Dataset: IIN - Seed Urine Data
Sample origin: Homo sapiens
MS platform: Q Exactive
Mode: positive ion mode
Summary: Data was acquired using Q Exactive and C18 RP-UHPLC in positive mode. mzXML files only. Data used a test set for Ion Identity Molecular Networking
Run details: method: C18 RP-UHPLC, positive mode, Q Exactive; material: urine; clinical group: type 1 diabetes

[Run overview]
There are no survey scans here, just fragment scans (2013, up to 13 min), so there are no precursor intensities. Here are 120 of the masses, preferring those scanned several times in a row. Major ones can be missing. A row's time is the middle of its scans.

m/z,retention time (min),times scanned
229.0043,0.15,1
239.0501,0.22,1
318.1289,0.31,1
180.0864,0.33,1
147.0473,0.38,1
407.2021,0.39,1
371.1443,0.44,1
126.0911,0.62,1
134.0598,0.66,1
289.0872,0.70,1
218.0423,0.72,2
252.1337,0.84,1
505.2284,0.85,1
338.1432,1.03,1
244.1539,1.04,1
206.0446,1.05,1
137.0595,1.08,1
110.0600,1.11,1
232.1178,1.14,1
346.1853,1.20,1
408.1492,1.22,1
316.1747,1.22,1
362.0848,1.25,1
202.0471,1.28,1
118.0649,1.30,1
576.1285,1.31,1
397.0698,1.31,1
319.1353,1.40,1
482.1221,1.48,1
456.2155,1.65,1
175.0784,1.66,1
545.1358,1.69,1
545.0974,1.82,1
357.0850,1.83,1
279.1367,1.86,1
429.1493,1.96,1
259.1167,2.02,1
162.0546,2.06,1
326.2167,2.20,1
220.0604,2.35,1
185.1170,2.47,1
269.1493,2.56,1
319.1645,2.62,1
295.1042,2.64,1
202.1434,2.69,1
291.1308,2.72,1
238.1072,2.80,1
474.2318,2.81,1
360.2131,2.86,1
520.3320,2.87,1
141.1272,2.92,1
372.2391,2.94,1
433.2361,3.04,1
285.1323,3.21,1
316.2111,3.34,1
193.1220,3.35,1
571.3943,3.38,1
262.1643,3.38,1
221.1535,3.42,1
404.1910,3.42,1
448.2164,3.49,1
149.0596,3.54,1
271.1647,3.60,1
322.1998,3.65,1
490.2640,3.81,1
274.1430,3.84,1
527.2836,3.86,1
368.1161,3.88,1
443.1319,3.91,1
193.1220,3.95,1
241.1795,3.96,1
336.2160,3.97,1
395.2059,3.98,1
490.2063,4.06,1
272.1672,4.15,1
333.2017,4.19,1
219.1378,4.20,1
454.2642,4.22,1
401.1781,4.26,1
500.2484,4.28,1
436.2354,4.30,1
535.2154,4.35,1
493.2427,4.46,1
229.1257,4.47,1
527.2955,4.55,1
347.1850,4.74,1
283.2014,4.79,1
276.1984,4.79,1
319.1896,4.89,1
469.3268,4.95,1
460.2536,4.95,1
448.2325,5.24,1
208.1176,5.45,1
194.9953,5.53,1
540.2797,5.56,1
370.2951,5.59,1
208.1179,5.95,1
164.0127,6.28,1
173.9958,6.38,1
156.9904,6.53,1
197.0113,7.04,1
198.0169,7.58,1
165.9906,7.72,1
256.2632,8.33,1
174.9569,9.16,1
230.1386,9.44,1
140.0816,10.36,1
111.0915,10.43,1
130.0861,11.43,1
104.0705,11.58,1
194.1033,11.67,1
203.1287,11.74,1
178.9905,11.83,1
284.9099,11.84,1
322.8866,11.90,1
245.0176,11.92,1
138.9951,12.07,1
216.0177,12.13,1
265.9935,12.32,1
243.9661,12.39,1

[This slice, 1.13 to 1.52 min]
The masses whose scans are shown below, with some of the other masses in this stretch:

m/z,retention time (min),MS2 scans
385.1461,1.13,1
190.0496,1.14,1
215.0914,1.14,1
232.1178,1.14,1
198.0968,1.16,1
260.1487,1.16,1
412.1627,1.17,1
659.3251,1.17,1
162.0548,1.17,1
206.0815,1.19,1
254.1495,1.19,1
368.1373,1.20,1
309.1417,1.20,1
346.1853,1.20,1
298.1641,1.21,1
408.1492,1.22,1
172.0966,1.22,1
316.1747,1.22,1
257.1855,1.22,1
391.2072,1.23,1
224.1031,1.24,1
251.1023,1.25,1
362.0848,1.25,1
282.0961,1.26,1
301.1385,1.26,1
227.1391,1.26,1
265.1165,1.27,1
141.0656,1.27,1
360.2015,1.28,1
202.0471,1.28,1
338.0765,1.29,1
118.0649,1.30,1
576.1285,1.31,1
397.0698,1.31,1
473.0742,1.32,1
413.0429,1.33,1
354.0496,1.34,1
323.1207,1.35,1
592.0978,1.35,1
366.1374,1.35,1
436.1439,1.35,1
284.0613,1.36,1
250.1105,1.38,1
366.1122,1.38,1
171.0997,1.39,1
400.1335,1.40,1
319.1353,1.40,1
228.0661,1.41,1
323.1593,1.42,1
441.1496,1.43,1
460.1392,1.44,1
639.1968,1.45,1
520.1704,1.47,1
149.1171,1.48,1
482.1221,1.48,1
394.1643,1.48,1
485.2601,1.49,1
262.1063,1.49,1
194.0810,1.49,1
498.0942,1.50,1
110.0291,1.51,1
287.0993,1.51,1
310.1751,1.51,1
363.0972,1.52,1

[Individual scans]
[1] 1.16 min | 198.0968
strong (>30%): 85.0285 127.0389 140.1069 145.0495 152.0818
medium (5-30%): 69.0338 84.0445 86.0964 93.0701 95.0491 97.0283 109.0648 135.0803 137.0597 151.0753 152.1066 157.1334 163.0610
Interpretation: C6H16NO6+; most likely C6H12O6 as [M+NH4]+. No structure assigned.
Peak formulas, by exact mass: m/z 145.0495 C6H9O4+ loss of 2 H2O + NH3; m/z 127.0389 C6H7O3+; m/z 97.0283 C5H5O2+; m/z 85.0285 C4H5O2+; m/z 69.0338 C4H5O+

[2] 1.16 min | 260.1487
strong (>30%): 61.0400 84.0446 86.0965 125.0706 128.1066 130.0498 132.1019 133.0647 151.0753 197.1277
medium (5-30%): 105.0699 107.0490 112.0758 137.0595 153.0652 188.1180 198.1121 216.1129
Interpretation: Tentative composition C12H22NO5+.
Peak formulas, by exact mass: m/z 198.1121 C10H16NO3+ loss of C2H6O2; m/z 151.0753 C9H11O2+; m/z 137.0595 C8H9O2+; m/z 133.0647 C9H9O+; m/z 107.0490 C7H7O+; m/z 105.0699 C8H9+

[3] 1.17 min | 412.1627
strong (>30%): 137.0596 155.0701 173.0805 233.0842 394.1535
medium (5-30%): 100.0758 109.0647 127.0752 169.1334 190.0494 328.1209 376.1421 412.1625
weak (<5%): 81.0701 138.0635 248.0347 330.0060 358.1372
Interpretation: Mass differences fit H2O to 394.1535. Small ions: 169.1334 C9H17N2O+, 155.0701 C8H11O3+, 127.0752 C7H11O2+, 109.0647 C7H9O+, 100.0758 C5H10NO+. Ranked ion formulas (unconfirmed): C16H30NO9S+ 0.42. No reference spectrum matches.

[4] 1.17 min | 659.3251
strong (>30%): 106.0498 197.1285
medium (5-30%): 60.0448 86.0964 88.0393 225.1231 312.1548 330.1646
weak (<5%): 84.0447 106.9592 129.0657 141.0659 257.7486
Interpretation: Tentative composition C28H47N6O12+. This scan alone may not settle the call.
Peak formulas, by exact mass: m/z 312.1548 C14H22N3O5+; m/z 225.1231 C11H17N2O3+; m/z 197.1285 C10H17N2O2+; m/z 106.0498 C3H8NO3+; m/z 88.0393 C3H6NO2+; m/z 86.0964 C5H12N+; m/z 60.0448 C2H6NO+
Possible structures for C14H23N3O6 [2M+H]+ (probability): 14% CC(C)CC(NC(=O)C1CCC(=O)N1)C(=O)NC(CO)C(=O)O (in silico); 86% none of these

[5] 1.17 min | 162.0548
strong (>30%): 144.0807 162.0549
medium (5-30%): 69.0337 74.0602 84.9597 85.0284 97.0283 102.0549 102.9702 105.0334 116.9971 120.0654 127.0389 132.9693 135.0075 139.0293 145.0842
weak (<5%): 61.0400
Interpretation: Composition C9H8NO2+; not identified further. This scan alone may not settle the call.

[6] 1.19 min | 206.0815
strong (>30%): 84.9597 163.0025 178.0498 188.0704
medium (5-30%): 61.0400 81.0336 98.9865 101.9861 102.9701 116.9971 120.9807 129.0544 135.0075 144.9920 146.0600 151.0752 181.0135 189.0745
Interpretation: Likely calcium adduct ion: CaC5H16N3O3+.

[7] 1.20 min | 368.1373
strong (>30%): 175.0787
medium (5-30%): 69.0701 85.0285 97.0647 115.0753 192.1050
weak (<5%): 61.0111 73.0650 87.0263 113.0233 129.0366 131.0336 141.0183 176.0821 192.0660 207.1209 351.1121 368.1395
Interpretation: Mass differences fit C6H8O6 to 192.1050. Small ions: 115.0753 C6H11O2+, 97.0647 C6H9O+, 85.0285 C4H5O2+, 69.0701 C5H9+. Ranked ion formulas (unconfirmed): C14H26NO8S+ 0.22. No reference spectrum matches.

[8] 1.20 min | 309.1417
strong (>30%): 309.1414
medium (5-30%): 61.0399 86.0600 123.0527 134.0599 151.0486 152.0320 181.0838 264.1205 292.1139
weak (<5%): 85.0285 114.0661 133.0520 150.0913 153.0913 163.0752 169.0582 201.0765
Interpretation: Tentative composition C13H22N2NaO5+.
Peak formulas, by exact mass: m/z 309.1414 C13H22N2NaO5+ precursor; m/z 264.1205 C12H19NNaO4+ loss of CH3NO; m/z 201.0765 C9H13O5+; m/z 181.0838 C8H14NaO3+; m/z 169.0582 C5H10N2NaO3+; m/z 163.0752 C10H11O2+; m/z 153.0913 C9H13O2+; m/z 152.0320 C5H7NNaO3+; m/z 151.0486 C5H8N2NaO2+; m/z 150.0913 C9H12NO+; m/z 134.0599 C8H8NO+; m/z 133.0520 C8H7NO+•; m/z 123.0527 C4H8N2NaO+; m/z 86.0600 C4H8NO+; m/z 85.0285 C4H5O2+

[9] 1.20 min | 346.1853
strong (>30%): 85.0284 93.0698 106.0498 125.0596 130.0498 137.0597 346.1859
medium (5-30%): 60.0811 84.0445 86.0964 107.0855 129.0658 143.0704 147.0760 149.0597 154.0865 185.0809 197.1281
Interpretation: Tentative composition C16H28NO7+.
Peak formulas, by exact mass: m/z 346.1859 C16H28NO7+ precursor; m/z 185.0809 C9H13O4+; m/z 154.0865 C8H12NO2+; m/z 149.0597 C9H9O2+; m/z 143.0704 C7H11O3+; m/z 137.0597 C8H9O2+; m/z 130.0498 C5H8NO3+; m/z 125.0596 C7H9O2+; m/z 107.0855 C8H11+; m/z 106.0498 C3H8NO3+; m/z 93.0698 C7H9+; m/z 86.0964 C5H12N+; m/z 85.0284 C4H5O2+; m/z 84.0445 C4H6NO+; m/z 60.0811 C3H10N+

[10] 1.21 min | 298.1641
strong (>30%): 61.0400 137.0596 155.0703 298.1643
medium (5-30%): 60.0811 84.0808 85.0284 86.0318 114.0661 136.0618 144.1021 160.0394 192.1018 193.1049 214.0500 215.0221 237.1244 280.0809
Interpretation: C15H24NO5+; most likely C15H23NO5 as [M+H]+. No structure assigned. This scan alone may not settle the call.
Peak formulas, by exact mass: m/z 298.1643 C15H24NO5+ precursor; m/z 192.1018 C11H14NO2+; m/z 160.0394 C9H6NO2+; m/z 155.0703 C8H11O3+; m/z 144.1021 C7H14NO2+; m/z 137.0596 C8H9O2+; m/z 85.0284 C4H5O2+; m/z 84.0808 C5H10N+; m/z 60.0811 C3H10N+

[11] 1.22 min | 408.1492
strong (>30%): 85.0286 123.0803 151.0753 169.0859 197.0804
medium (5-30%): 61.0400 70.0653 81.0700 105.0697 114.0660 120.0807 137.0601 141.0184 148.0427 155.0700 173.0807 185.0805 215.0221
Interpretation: Small ions: 155.0700 C8H11O3+, 141.0184 C6H5O4+, 137.0601 C8H9O2+, 123.0803 C8H11O+, 120.0807 C8H10N+, 114.0660 C4H8N3O+, 105.0697 C8H9+, 85.0286 C4H5O2+, 81.0700 C6H9+, 70.0653 C4H8N+. Often a marker: 120.0807 (phenylalanine immonium); isomers are possible. No confident formula. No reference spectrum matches.

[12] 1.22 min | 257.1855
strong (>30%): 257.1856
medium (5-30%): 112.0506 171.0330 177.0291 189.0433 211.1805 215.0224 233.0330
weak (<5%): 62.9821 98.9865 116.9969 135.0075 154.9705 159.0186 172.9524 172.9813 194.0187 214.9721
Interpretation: Composition C13H25N2O3+; not identified further. This scan alone may not settle the call.

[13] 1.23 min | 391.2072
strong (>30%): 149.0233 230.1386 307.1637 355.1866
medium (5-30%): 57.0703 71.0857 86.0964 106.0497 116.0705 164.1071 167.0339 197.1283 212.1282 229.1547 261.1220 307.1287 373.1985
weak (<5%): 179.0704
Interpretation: C17H31N2O8+; most likely C17H30N2O8 as [M+H]+. No structure assigned. Likely class: Carboxylic acids and derivatives. This scan alone may not settle the call.
Peak formulas, by exact mass: m/z 355.1866 C17H27N2O6+ loss of 2 H2O; m/z 307.1287 C15H19N2O5+; m/z 230.1386 C11H20NO4+; m/z 229.1547 C11H21N2O3+; m/z 212.1282 C11H18NO3+; m/z 197.1283 C10H17N2O2+; m/z 179.0704 C10H11O3+; m/z 167.0339 C8H7O4+; m/z 164.1071 C10H14NO+; m/z 149.0233 C8H5O3+; m/z 116.0705 C5H10NO2+; m/z 106.0497 C3H8NO3+; m/z 86.0964 C5H12N+; m/z 71.0857 C5H11+; m/z 57.0703 C4H9+
Possible structures for C17H30N2O8 [M+H]+ (probability): 13% CC(C)CC(NCC(=O)C(O)C(O)C(O)CO)C(=O)N1CCCC1C(=O)O (in silico); 87% none of these

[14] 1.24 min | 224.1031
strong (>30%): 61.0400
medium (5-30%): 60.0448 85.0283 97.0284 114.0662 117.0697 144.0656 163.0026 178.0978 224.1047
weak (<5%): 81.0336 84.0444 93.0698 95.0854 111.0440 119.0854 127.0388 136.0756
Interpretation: Tentative composition C10H14N3O3+.
Peak formulas, by exact mass: m/z 224.1047 C10H14N3O3+ precursor; m/z 178.0978 C9H12N3O+ loss of CH2O2; m/z 144.0656 C6H10NO3+ loss of C4H4N2; m/z 127.0388 C6H7O3+ loss of C4H7N3; m/z 117.0697 C9H9+; m/z 114.0662 C4H8N3O+; m/z 97.0284 C5H5O2+; m/z 85.0283 C4H5O2+; m/z 60.0448 C2H6NO+

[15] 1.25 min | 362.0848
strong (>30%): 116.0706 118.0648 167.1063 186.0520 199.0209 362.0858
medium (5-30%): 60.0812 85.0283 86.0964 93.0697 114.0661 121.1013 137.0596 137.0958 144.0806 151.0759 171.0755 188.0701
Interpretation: Tentative composition C15H17NNaO8+. This scan alone may not settle the call.
Peak formulas, by exact mass: m/z 362.0858 C15H17NNaO8+ precursor; m/z 199.0209 C6H8NaO6+; m/z 188.0701 C11H10NO2+; m/z 186.0520 C9H9NNaO2+; m/z 167.1063 C10H15O2+; m/z 151.0759 C9H11O2+; m/z 144.0806 C10H10N+; m/z 137.0958 C9H13O+; m/z 137.0596 C8H9O2+; m/z 121.1013 C9H13+; m/z 118.0648 C8H8N+; m/z 116.0706 C5H10NO2+; m/z 93.0697 C7H9+; m/z 86.0964 C5H12N+; m/z 85.0283 C4H5O2+; m/z 60.0812 C3H10N+

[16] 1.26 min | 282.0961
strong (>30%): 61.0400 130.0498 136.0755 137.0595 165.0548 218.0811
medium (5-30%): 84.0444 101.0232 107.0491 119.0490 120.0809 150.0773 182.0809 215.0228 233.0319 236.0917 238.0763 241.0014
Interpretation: [M+H]+ of C13H15NO6, probably O=C(O)CCC(=O)NC(Cc1ccc(O)cc1)C(=O)O. Likely class: Carboxylic acids and derivatives.
Peak formulas, by exact mass: m/z 236.0917 C12H14NO4+ loss of CH2O2; m/z 218.0811 C12H12NO3+ loss of CH2O2 + H2O; m/z 182.0809 C9H12NO3+; m/z 165.0548 C9H9O3+; m/z 137.0595 C8H9O2+; m/z 136.0755 C8H10NO+ tyrosine immonium; m/z 130.0498 C5H8NO3+; m/z 120.0809 C8H10N+ phenylalanine immonium; m/z 119.0490 C8H7O+; m/z 107.0491 C7H7O+ hydroxybenzyl; m/z 101.0232 C4H5O3+; m/z 84.0444 C4H6NO+
Possible structures for C13H15NO6 [M+H]+ (probability): 71% O=C(O)CCC(=O)NC(Cc1ccc(O)cc1)C(=O)O; 29% none of these

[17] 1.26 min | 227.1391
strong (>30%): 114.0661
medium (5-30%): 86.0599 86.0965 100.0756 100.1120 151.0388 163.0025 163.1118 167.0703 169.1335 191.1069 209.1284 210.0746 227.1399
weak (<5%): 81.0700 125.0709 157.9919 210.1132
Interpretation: Tentative composition C11H19N2O3+.

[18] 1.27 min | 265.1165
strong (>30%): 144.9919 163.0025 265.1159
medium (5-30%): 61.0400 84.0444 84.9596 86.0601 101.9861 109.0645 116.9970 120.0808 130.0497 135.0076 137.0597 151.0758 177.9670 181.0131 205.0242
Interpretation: C11H18N2NaO4+; most likely C11H18N2O4 as [M+Na]+. No structure assigned. Much of the strong signal is not assigned to this ion.

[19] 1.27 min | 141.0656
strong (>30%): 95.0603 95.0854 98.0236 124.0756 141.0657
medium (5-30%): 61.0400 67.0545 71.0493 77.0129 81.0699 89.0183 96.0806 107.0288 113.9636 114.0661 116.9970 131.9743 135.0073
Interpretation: C6H9N2O2+; most likely C6H8N2O2 as [M+H]+. No structure assigned.
Peak formulas, by exact mass: m/z 141.0657 C6H9N2O2+ precursor; m/z 98.0236 C4H4NO2+ loss of C2H5N; m/z 95.0603 C5H7N2+ loss of CH2O2; m/z 77.0129 C4HN2+; m/z 71.0493 C4H7O+ loss of C2H2N2O; m/z 67.0545 C5H7+ loss of CH2N2O2

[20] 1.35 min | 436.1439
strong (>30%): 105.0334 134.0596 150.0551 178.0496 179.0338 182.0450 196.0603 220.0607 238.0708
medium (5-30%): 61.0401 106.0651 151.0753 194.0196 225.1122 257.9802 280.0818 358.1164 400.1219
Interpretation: C17H26NO12+; most likely C17H25NO12 as [M+H]+. No structure assigned.
Peak formulas, by exact mass: m/z 400.1219 C17H22NO10+ loss of 2 H2O; m/z 238.0708 C11H12NO5+; m/z 225.1122 C12H17O4+; m/z 220.0607 C11H10NO4+; m/z 196.0603 C9H10NO4+; m/z 182.0450 C8H8NO4+; m/z 179.0338 C9H7O4+; m/z 178.0496 C9H8NO3+; m/z 151.0753 C9H11O2+; m/z 150.0551 C8H8NO2+; m/z 134.0596 C8H8NO+; m/z 106.0651 C7H8N+; m/z 105.0334 C7H5O+
Possible structures for C17H25NO12 [M+H]+ (probability): 27% CC(=O)NC1C(O)CC(O)(C(=O)O)OC1C(OC(C)=O)C(COC(C)=O)OC(C)=O; 16% CC(=O)NC1C(OC(C)=O)CC(O)(C(=O)O)OC1C(OC(C)=O)C(O)COC(C)=O; 3% CC(=O)NC1C(OC(C)=O)CC(O)(C(=O)O)OC1C(O)C(COC(C)=O)OC(C)=O; 54% none of these

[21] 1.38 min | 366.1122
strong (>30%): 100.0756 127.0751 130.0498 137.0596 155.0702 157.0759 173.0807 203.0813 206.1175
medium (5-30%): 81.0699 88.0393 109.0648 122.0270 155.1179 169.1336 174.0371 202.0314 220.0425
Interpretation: Small ions: 169.1336 C9H17N2O+, 157.0759 C10H9N2+, 155.1179 C8H15N2O+, 155.0702 C8H11O3+, 130.0498 C5H8NO3+, 127.0751 C7H11O2+, 109.0648 C7H9O+, 100.0756 C5H10NO+, 88.0393 C3H6NO2+, 81.0699 C6H9+. Ranked ion formulas (unconfirmed): C16H20N3O5S+ 0.28. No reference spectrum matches.

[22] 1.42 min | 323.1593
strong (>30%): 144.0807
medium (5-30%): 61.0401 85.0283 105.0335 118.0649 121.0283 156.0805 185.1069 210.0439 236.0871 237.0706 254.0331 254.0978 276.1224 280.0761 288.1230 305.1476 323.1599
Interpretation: C16H23N2O5+; most likely C16H22N2O5 as [M+H]+. No structure assigned.
Peak formulas, by exact mass: m/z 323.1599 C16H23N2O5+ precursor; m/z 288.1230 C16H18NO4+ loss of H2O + NH3; m/z 276.1224 C15H18NO4+ loss of CH5NO; m/z 185.1069 C12H13N2+; m/z 156.0805 C11H10N+; m/z 144.0807 C10H10N+; m/z 121.0283 C7H5O2+; m/z 118.0649 C8H8N+; m/z 105.0335 C7H5O+; m/z 85.0283 C4H5O2+

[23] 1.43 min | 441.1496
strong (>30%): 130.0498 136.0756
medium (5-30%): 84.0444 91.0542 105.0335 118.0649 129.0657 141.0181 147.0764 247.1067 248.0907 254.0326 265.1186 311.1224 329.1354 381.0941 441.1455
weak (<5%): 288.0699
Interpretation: C19H25N2O10+; most likely C19H24N2O10 as [M+H]+. No structure assigned. Likely class: Carboxylic acids and derivatives.
Peak formulas, by exact mass: m/z 441.1455 C19H25N2O10+ precursor; m/z 381.0941 C16H17N2O9+ loss of C3H8O; m/z 329.1354 C14H21N2O7+; m/z 311.1224 C14H19N2O6+; m/z 265.1186 C13H17N2O4+; m/z 248.0907 C13H14NO4+; m/z 247.1067 C13H15N2O3+; m/z 147.0764 C5H11N2O3+; m/z 141.0181 C6H5O4+; m/z 136.0756 C8H10NO+; m/z 130.0498 C5H8NO3+; m/z 129.0657 C5H9N2O2+; m/z 118.0649 C8H8N+; m/z 105.0335 C7H5O+; m/z 91.0542 C7H7+; m/z 84.0444 C4H6NO+
Possible structures for C19H24N2O10 [M+H]+ (probability): 13% NC(=O)CCC(NC(=O)Cc1ccccc1)C(=O)OC1OC(C(=O)O)C(O)C(O)C1O (in silico); 87% none of these

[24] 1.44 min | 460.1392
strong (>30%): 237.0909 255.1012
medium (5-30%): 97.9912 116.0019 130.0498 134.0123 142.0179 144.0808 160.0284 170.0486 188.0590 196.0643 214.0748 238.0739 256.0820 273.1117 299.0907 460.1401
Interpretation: Small ions: 144.0808 C10H10N+, 130.0498 C5H8NO3+. No confident formula. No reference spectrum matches.

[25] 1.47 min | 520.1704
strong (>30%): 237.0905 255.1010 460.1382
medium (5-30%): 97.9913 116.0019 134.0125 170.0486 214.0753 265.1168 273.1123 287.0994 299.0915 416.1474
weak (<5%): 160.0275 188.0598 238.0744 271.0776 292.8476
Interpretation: No confident formula. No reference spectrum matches.

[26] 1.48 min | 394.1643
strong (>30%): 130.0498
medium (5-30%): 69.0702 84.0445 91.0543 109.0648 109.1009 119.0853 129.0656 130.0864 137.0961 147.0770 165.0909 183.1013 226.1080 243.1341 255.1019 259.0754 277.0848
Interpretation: Small ions: 137.0961 C9H13O+, 130.0864 C6H12NO2+, 130.0498 C5H8NO3+, 129.0656 C5H9N2O2+, 119.0853 C9H11+, 109.1009 C8H13+, 109.0648 C7H9O+, 91.0543 C7H7+, 84.0445 C4H6NO+, 69.0702 C5H9+. Often a marker: 84.0445 (glutamate or glutamine fragment); isomers are possible. No confident formula. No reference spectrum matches.

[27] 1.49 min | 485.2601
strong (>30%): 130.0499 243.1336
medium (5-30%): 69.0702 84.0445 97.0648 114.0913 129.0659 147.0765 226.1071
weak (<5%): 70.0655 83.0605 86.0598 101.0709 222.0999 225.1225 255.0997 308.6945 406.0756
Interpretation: Tentative composition C22H37N4O8+. Likely class: Carboxylic acids and derivatives.
Peak formulas, by exact mass: m/z 243.1336 C11H19N2O4+; m/z 226.1071 C11H16NO4+; m/z 147.0765 C5H11N2O3+; m/z 130.0499 C5H8NO3+; m/z 129.0659 C5H9N2O2+; m/z 114.0913 C6H12NO+; m/z 97.0648 C6H9O+; m/z 84.0445 C4H6NO+; m/z 83.0605 C4H7N2+; m/z 69.0702 C5H9+

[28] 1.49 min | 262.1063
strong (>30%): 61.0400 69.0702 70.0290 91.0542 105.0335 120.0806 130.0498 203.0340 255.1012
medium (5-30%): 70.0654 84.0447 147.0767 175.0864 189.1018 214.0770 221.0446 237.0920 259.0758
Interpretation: Mass differences fit C3H9N to 203.0340. Small ions: 130.0498 C5H8NO3+, 120.0806 C8H10N+, 91.0542 C7H7+, 84.0447 C4H6NO+, 70.0654 C4H8N+, 70.0290 C3H4NO+, 69.0702 C5H9+. Often a marker: 120.0806 (phenylalanine immonium), 91.0542 (benzyl or tropylium), 84.0447 (glutamate or glutamine fragment); isomers are possible. No confident formula. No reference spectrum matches.

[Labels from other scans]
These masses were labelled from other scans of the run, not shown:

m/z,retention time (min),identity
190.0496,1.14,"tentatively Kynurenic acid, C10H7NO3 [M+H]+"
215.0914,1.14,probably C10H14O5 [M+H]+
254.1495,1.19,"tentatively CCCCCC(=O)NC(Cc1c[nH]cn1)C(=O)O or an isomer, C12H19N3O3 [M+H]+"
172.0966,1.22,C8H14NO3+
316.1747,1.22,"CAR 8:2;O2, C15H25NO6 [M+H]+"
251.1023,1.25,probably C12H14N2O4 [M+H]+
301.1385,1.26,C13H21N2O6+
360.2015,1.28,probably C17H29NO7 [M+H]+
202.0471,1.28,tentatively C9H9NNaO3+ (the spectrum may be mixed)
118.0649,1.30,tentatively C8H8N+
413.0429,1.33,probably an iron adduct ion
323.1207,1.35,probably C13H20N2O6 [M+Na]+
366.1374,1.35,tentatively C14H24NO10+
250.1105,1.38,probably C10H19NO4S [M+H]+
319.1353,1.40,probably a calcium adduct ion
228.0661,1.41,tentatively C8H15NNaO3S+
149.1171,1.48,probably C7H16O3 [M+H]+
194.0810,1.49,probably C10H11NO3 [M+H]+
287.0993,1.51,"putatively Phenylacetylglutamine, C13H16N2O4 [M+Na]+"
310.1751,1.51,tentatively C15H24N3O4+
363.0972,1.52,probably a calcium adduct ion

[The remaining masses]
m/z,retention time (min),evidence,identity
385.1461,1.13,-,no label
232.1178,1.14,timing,probably [M+NH4]+ of the molecule that gives 215.0914 (C10H14O5)
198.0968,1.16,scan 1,probably C6H12O6 [M+NH4]+
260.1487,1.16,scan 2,tentatively C12H22NO5+
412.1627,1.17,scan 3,no label
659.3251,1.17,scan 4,tentatively C28H47N6O12+
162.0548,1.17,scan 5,probably C9H8NO2+
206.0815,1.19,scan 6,probably a calcium adduct ion
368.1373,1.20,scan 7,no label
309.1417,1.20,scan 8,tentatively C13H22N2NaO5+
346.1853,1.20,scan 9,tentatively C16H28NO7+
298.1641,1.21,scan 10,probably C15H23NO5 [M+H]+
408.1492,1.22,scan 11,no label
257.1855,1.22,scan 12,probably C13H25N2O3+
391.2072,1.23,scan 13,probably C17H30N2O8 [M+H]+
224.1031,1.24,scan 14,tentatively C10H14N3O3+
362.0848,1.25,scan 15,tentatively C15H17NNaO8+
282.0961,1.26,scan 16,"likely O=C(O)CCC(=O)NC(Cc1ccc(O)cc1)C(=O)O, C13H15NO6 [M+H]+"
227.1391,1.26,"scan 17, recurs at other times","tentatively C11H19N2O3+ (perhaps background, or a peak's tail)"
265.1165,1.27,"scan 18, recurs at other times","probably C11H18N2O4 [M+Na]+ (the spectrum may be mixed) (perhaps background, or a peak's tail)"
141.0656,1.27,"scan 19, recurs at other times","probably C6H8N2O2 [M+H]+ (perhaps background, or a peak's tail)"
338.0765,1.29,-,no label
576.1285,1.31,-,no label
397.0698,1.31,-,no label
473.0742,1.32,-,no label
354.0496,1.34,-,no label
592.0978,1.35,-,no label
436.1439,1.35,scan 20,probably C17H25NO12 [M+H]+
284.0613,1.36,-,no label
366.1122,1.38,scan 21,no label
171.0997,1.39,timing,probably [M+Na]+ of the molecule that gives 149.1171 (C7H16O3)
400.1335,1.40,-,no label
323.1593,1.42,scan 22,probably C16H22N2O5 [M+H]+
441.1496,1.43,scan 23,probably C19H24N2O10 [M+H]+
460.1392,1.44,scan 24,no label
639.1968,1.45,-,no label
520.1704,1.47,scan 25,no label
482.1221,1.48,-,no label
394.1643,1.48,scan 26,no label
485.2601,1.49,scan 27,tentatively C22H37N4O8+
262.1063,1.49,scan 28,no label
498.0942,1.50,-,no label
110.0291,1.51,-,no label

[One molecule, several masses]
- At 1.14 min, 2 masses probably come from one molecule, C10H14O5: 215.0914 [M+H]+ and 232.1178 [M+NH4]+.
- At 1.48 min, 2 masses probably come from one molecule, C7H16O3: 149.1171 [M+H]+ and 171.0997 [M+Na]+.